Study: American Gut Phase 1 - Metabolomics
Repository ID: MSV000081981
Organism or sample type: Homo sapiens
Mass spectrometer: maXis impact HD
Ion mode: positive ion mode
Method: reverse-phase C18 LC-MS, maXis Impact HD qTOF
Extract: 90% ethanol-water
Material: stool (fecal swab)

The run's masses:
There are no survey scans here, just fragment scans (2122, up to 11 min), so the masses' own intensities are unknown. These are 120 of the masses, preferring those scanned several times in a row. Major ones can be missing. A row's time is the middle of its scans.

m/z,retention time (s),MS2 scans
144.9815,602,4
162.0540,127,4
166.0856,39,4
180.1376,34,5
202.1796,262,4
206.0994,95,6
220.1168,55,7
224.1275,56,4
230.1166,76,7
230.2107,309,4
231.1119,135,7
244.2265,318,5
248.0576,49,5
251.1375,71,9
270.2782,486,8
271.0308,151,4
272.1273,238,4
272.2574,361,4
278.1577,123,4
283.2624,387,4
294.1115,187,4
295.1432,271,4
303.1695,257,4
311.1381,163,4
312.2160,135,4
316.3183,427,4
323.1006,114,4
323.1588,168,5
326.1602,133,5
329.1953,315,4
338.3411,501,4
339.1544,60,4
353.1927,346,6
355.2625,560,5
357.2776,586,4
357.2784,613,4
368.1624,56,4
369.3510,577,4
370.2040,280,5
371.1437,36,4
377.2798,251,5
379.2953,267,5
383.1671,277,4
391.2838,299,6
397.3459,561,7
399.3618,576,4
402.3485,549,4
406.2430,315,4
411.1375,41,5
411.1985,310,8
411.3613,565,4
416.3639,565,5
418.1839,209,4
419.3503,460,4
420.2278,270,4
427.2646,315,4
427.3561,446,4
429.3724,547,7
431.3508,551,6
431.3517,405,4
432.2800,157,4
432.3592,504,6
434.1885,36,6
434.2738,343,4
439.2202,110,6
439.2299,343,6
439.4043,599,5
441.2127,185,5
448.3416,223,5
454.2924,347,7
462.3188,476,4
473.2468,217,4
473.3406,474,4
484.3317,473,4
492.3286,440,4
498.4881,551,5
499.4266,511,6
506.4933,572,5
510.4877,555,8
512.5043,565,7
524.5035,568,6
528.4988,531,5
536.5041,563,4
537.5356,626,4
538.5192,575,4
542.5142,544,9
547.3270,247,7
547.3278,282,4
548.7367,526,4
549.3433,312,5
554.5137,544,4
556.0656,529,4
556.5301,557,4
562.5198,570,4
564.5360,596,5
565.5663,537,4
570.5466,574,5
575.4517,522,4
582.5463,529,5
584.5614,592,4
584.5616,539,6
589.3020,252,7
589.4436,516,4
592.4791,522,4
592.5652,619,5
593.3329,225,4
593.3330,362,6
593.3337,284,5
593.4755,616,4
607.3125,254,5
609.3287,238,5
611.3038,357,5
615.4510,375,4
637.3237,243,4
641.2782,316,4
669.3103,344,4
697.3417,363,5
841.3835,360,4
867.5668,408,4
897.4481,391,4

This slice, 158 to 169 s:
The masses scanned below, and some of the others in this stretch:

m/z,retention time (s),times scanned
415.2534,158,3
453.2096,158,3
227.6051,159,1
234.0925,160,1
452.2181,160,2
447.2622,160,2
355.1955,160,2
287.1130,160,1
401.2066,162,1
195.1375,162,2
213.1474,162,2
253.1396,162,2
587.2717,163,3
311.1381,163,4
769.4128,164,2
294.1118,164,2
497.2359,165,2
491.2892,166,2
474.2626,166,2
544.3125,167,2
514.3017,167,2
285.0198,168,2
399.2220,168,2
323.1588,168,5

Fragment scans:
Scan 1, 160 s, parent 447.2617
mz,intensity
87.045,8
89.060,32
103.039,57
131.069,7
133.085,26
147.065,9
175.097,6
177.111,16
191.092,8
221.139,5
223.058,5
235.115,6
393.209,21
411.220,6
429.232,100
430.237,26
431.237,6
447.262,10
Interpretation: Small ions: 103.039 C4H7O3+, 89.060 C4H9O2+, 87.045 C4H7O2+. Often a marker: 89.060 (polyethylene glycol unit); isomers are possible.

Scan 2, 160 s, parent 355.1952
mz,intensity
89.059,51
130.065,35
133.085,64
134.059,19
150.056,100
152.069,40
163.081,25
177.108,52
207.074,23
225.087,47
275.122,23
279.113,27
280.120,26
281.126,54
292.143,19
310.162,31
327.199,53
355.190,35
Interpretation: Tentative composition C15H31O9+. A better scan would help confirm this.

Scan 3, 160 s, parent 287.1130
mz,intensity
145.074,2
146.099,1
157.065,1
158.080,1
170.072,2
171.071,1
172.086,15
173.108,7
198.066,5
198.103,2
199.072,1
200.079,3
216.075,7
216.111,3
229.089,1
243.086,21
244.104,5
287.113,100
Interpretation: [M+H]+ of C14H14N4O3, probably 10-(2-hydroxyethyl)-7,8-dimethylbenzo[g]pteridine-2,4-dione, Cc1cc2nc3c(=O)[nH]c(=O)nc-3n(CCO)c2cc1C. (p = 0.76).
Structure candidates for C14H14N4O3 [M+H]+, most likely first: 10-(2-hydroxyethyl)-7,8-dimethylbenzo[g]pteridine-2,4-dione, Cc1cc2nc3c(=O)[nH]c(=O)nc-3n(CCO)c2cc1C 0.76; other 0.24
Assigned peaks: 157.065 C11H9O+; 172.086 C10H10N3+; 173.108 C11H13N2+; 198.066 C11H8N3O+ (C3H7NO2 lost); 198.103 C12H12N3+ (C2H3NO3 lost); 216.075 C11H10N3O2+ (C3H5NO lost); 243.086 C12H11N4O2+ (C2H4O lost); 287.113 C14H15N4O3+ precursor

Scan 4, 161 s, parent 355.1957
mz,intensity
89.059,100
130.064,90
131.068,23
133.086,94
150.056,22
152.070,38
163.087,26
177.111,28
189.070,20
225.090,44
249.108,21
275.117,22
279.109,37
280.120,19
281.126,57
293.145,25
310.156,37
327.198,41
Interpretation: Tentative composition C15H31O9+. A better scan would help confirm this. Much of the strong signal is not assigned to this ion.

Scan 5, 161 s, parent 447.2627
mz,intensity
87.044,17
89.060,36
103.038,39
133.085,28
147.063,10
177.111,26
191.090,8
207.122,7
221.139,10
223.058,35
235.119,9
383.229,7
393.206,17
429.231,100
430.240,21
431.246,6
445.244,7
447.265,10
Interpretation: Small ions: 103.038 C4H7O3+, 89.060 C4H9O2+, 87.044 C4H7O2+. Often a marker: 89.060 (polyethylene glycol unit); isomers are possible.

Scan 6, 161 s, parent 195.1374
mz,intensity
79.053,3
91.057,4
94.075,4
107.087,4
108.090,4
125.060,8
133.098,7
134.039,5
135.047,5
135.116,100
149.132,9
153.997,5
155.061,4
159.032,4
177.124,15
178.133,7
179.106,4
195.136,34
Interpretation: C12H19O2+; most likely C12H18O2 as [M+H]+. No structure assigned. (p = 0.90).
Structure candidates for C12H18O2 [M+H]+, most likely first: C=C(C)C1CC=C(C)C(OC(C)=O)C1 0.23; C=C(COC(C)=O)C1CC=C(C)CC1 0.04; 2-[(1R)-2-pent-2-enylcyclopent-2-en-1-yl]acetic acid, CCC=CCC1=CCCC1CC(=O)O 0.04; other 0.69
Assigned peaks: 125.060 C7H9O2+ (C5H10 lost); 135.116 C10H15+ (C2H4O2 lost); 149.132 C11H17+ (CH2O2 lost); 195.136 C12H19O2+ precursor

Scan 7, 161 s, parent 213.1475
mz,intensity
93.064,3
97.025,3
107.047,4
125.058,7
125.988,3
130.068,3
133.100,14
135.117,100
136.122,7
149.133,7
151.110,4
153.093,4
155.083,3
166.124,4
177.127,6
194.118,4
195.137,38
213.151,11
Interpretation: C12H21O3+; most likely C12H20O3 as [M+H]+. No structure assigned. (p = 0.95).
Structure candidates for C12H20O3 [M+H]+, most likely first: cucurbic acid, CCC=CCC1C(O)CCC1CC(=O)O 0.26; other 0.74
Assigned peaks: 133.100 C10H13+; 135.117 C10H15+ (C2H6O3 lost); 149.133 C11H17+ (CH2O2 + H2O lost); 151.110 C10H15O+ (C2H6O2 lost); 177.127 C12H17O+ (2 H2O lost); 195.137 C12H19O2+ (H2O lost)

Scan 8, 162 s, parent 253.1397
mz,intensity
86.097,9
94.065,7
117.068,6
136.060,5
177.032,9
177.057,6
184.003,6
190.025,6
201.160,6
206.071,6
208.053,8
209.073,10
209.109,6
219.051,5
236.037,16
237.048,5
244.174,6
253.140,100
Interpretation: Small ions: 86.097 C5H12N+. Often a marker: 86.097 (leucine or isoleucine immonium); isomers are possible.

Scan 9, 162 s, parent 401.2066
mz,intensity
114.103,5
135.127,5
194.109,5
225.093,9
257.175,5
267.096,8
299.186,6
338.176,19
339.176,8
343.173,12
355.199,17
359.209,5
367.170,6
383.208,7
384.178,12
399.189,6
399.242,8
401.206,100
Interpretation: Tentative composition C22H29N2O5+. (p = 0.80).
Assigned peaks: 257.175 C14H25O4+; 267.096 C12H15N2O5+; 338.176 C21H24NO3+ (CH5NO2 lost); 355.199 C21H27N2O3+ (CH2O2 lost); 384.178 C22H26NO5+ (NH3 lost); 401.206 C22H29N2O5+ precursor

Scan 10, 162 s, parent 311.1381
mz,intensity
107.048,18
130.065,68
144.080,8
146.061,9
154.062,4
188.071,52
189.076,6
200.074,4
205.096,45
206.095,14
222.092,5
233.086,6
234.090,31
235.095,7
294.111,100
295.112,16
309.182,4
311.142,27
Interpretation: Ion formula C18H19N2O3+; adduct and structure open. (p = 1.00).
Assigned peaks: 107.048 C7H7O+; 130.065 C9H8N+; 144.080 C10H10N+; 188.071 C11H10NO2+; 205.096 C11H13N2O2+; 206.095 C15H12N+; 222.092 C15H12NO+ (C3H7NO2 lost); 234.090 C16H12NO+ (C2H7NO2 lost); 294.111 C18H16NO3+ (NH3 lost); 311.142 C18H19N2O3+ precursor

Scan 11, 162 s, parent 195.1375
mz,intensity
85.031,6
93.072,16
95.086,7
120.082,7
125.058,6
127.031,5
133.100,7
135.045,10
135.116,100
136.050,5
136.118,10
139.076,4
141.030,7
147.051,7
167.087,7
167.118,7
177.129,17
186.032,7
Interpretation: Appears at about the same time as scan 7, and together they fit one molecule, C12H20O3, as [M+H]+ there and [M+H-H2O]+ here. So this ion is probably C12H19O2+.
Structure candidates for C12H18O2 [M+H]+, most likely first: C=C(C)C1CC=C(C)C(OC(C)=O)C1 0.21; C=C(COC(C)=O)C1CC=C(C)CC1 0.03; 2-[(1R)-2-pent-2-enylcyclopent-2-en-1-yl]acetic acid, CCC=CCC1=CCCC1CC(=O)O 0.03; other 0.73
Assigned peaks: 95.086 C7H11+; 125.058 C7H9O2+ (C5H10 lost); 133.100 C10H13+ (C2H6O2 lost); 135.116 C10H15+ (C2H4O2 lost)

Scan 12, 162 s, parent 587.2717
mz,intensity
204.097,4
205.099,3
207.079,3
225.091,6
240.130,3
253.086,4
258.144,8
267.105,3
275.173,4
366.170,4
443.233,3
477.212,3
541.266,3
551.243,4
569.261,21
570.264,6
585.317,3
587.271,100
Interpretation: Losses from the precursor: H2O to 569.261, CH2O2 to 541.266. Candidate ion formulas, none certain: C32H40N2NaO7+ 0.23; C29H39N4O9+ 0.23.

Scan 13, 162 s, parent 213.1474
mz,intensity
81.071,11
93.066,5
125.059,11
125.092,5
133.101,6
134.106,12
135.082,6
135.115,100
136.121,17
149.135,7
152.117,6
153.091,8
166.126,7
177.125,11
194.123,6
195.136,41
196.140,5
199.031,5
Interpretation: Ion formula C12H21O3+; adduct and structure open. A better scan would help confirm this. Much of the strong signal is not assigned to this ion.

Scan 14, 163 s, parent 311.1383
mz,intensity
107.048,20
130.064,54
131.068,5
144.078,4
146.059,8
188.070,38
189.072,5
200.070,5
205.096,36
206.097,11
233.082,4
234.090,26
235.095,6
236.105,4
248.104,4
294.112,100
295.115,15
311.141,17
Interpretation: Ion formula C18H19N2O3+; adduct and structure open. (p = 1.00).
Assigned peaks: 107.048 C7H7O+; 130.064 C9H8N+; 146.059 C9H8NO+; 188.070 C11H10NO2+; 200.070 C12H10NO2+; 205.096 C11H13N2O2+; 234.090 C16H12NO+ (C2H7NO2 lost); 236.105 C16H14NO+ (C2H5NO2 lost); 294.112 C18H16NO3+ (NH3 lost); 311.141 C18H19N2O3+ precursor

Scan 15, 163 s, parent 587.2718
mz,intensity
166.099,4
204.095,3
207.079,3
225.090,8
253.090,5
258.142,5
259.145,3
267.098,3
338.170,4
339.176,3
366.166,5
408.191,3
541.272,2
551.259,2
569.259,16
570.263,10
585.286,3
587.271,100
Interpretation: Losses from the precursor: H2O to 569.259.

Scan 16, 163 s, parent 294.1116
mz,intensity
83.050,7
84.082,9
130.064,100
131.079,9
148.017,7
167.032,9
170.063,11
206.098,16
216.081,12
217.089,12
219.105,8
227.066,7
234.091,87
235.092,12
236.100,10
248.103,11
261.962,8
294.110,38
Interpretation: Tentative composition C18H16NO3+. (p = 0.66).
Assigned peaks: 83.050 C5H7O+; 130.064 C9H8N+; 216.081 C16H10N+ (C2H6O3 lost); 234.091 C16H12NO+ (C2H4O2 lost); 294.110 C18H16NO3+ precursor

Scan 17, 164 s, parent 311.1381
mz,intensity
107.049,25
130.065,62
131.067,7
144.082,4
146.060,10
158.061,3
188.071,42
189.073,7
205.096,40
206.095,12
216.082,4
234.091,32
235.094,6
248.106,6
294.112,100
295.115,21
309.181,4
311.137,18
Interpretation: Ion formula C18H19N2O3+; adduct and structure open. (p = 1.00).
Assigned peaks: 107.049 C7H7O+; 130.065 C9H8N+; 146.060 C9H8NO+; 188.071 C11H10NO2+; 205.096 C11H13N2O2+; 206.095 C15H12N+; 234.091 C16H12NO+ (C2H7NO2 lost); 248.106 C17H14NO+ (CH5NO2 lost); 294.112 C18H16NO3+ (NH3 lost); 311.137 C18H19N2O3+ precursor

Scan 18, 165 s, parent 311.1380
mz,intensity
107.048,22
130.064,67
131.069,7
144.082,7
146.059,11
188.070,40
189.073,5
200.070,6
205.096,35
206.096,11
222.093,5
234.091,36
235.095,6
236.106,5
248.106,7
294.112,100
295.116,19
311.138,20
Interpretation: Ion formula C18H19N2O3+; adduct and structure open. (p = 1.00).
Assigned peaks: 107.048 C7H7O+; 130.064 C9H8N+; 146.059 C9H8NO+; 188.070 C11H10NO2+; 200.070 C12H10NO2+; 205.096 C11H13N2O2+; 206.096 C15H12N+; 234.091 C16H12NO+ (C2H7NO2 lost); 236.106 C16H14NO+ (C2H5NO2 lost); 248.106 C17H14NO+ (CH5NO2 lost); 294.112 C18H16NO3+ (NH3 lost); 311.138 C18H19N2O3+ precursor

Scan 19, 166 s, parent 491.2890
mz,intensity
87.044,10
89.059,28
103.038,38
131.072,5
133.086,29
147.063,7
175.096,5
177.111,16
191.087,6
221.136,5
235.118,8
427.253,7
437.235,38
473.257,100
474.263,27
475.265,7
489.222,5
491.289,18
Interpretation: Tentative composition C28H44O5P+. This spectrum alone may not be enough to confirm it.

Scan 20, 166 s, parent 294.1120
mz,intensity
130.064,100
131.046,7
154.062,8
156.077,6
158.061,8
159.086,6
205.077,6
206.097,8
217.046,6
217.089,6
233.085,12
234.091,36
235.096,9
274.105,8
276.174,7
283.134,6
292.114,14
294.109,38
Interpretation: Tentative composition C18H16NO3+. (p = 0.67).
Assigned peaks: 130.064 C9H8N+; 206.097 C15H12N+ (C3H4O3 lost); 234.091 C16H12NO+ (C2H4O2 lost); 294.109 C18H16NO3+ precursor

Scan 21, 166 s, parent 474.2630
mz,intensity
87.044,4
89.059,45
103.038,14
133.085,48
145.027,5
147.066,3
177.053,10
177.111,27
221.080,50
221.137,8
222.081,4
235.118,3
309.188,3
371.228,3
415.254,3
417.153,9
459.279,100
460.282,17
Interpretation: Small ions: 103.038 C4H7O3+, 89.059 C4H9O2+. Often a marker: 89.059 (polyethylene glycol unit); isomers are possible.

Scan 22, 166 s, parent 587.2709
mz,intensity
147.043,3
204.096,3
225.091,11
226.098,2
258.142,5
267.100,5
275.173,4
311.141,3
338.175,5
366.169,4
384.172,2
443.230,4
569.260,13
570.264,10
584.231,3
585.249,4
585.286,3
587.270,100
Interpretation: Losses from the precursor: H2O to 569.260. Candidate ion formulas, none certain: C29H39N4O9+ 0.20.

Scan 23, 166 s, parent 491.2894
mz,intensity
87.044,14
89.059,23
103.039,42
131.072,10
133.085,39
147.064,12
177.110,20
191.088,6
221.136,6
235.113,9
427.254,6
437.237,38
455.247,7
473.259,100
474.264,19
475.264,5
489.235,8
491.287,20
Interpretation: Tentative composition C28H44O5P+. This spectrum alone may not be enough to confirm it.

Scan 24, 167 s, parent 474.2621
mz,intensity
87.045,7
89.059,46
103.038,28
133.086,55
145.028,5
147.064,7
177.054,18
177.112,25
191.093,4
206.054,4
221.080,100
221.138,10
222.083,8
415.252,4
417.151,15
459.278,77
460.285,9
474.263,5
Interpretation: Small ions: 103.038 C4H7O3+, 89.059 C4H9O2+. Often a marker: 89.059 (polyethylene glycol unit); isomers are possible.

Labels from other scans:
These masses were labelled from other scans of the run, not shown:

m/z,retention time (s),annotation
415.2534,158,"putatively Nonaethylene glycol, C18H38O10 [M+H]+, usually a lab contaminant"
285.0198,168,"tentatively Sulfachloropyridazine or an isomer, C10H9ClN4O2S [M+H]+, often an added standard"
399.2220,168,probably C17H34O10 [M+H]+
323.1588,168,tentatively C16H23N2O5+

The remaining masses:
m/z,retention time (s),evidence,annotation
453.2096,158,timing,"probably [M+K]+ of the molecule that gives 415.2534 (putatively Nonaethylene glycol), usually a lab contaminant"
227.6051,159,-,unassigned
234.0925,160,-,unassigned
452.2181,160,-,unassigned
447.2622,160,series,"likely an ethoxylated polymer, in a series with steps of C2H4O"
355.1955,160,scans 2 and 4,tentatively C15H31O9+
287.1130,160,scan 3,"likely 10-(2-hydroxyethyl)-7,8-dimethylbenzo[g]pteridine-2,4-dione, C14H14N4O3 [M+H]+"
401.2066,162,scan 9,tentatively C22H29N2O5+
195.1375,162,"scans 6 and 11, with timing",probably [M+H-H2O]+ of the molecule that gives 213.1474 (C12H20O3)
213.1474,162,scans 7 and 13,probably C12H20O3 [M+H]+
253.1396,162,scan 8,unassigned
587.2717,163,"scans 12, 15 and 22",unassigned
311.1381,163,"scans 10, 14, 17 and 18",C18H19N2O3+
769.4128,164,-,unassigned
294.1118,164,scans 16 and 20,tentatively C18H16NO3+
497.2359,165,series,"likely an ethoxylated polymer, in a series with steps of C2H4O"
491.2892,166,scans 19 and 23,"tentatively C28H44O5P+, in a PEG-type series, so probably a contaminant"
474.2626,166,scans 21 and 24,unassigned
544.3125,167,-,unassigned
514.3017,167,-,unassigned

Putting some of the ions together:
- At 158 s, 2 masses probably come from one molecule, putatively Nonaethylene glycol (C18H38O10), usually a lab contaminant: 415.2534 [M+H]+ and 453.2096 [M+K]+.
- At 162 s, 2 masses probably come from one molecule, C12H20O3: 213.1474 [M+H]+ and 195.1375 [M+H-H2O]+.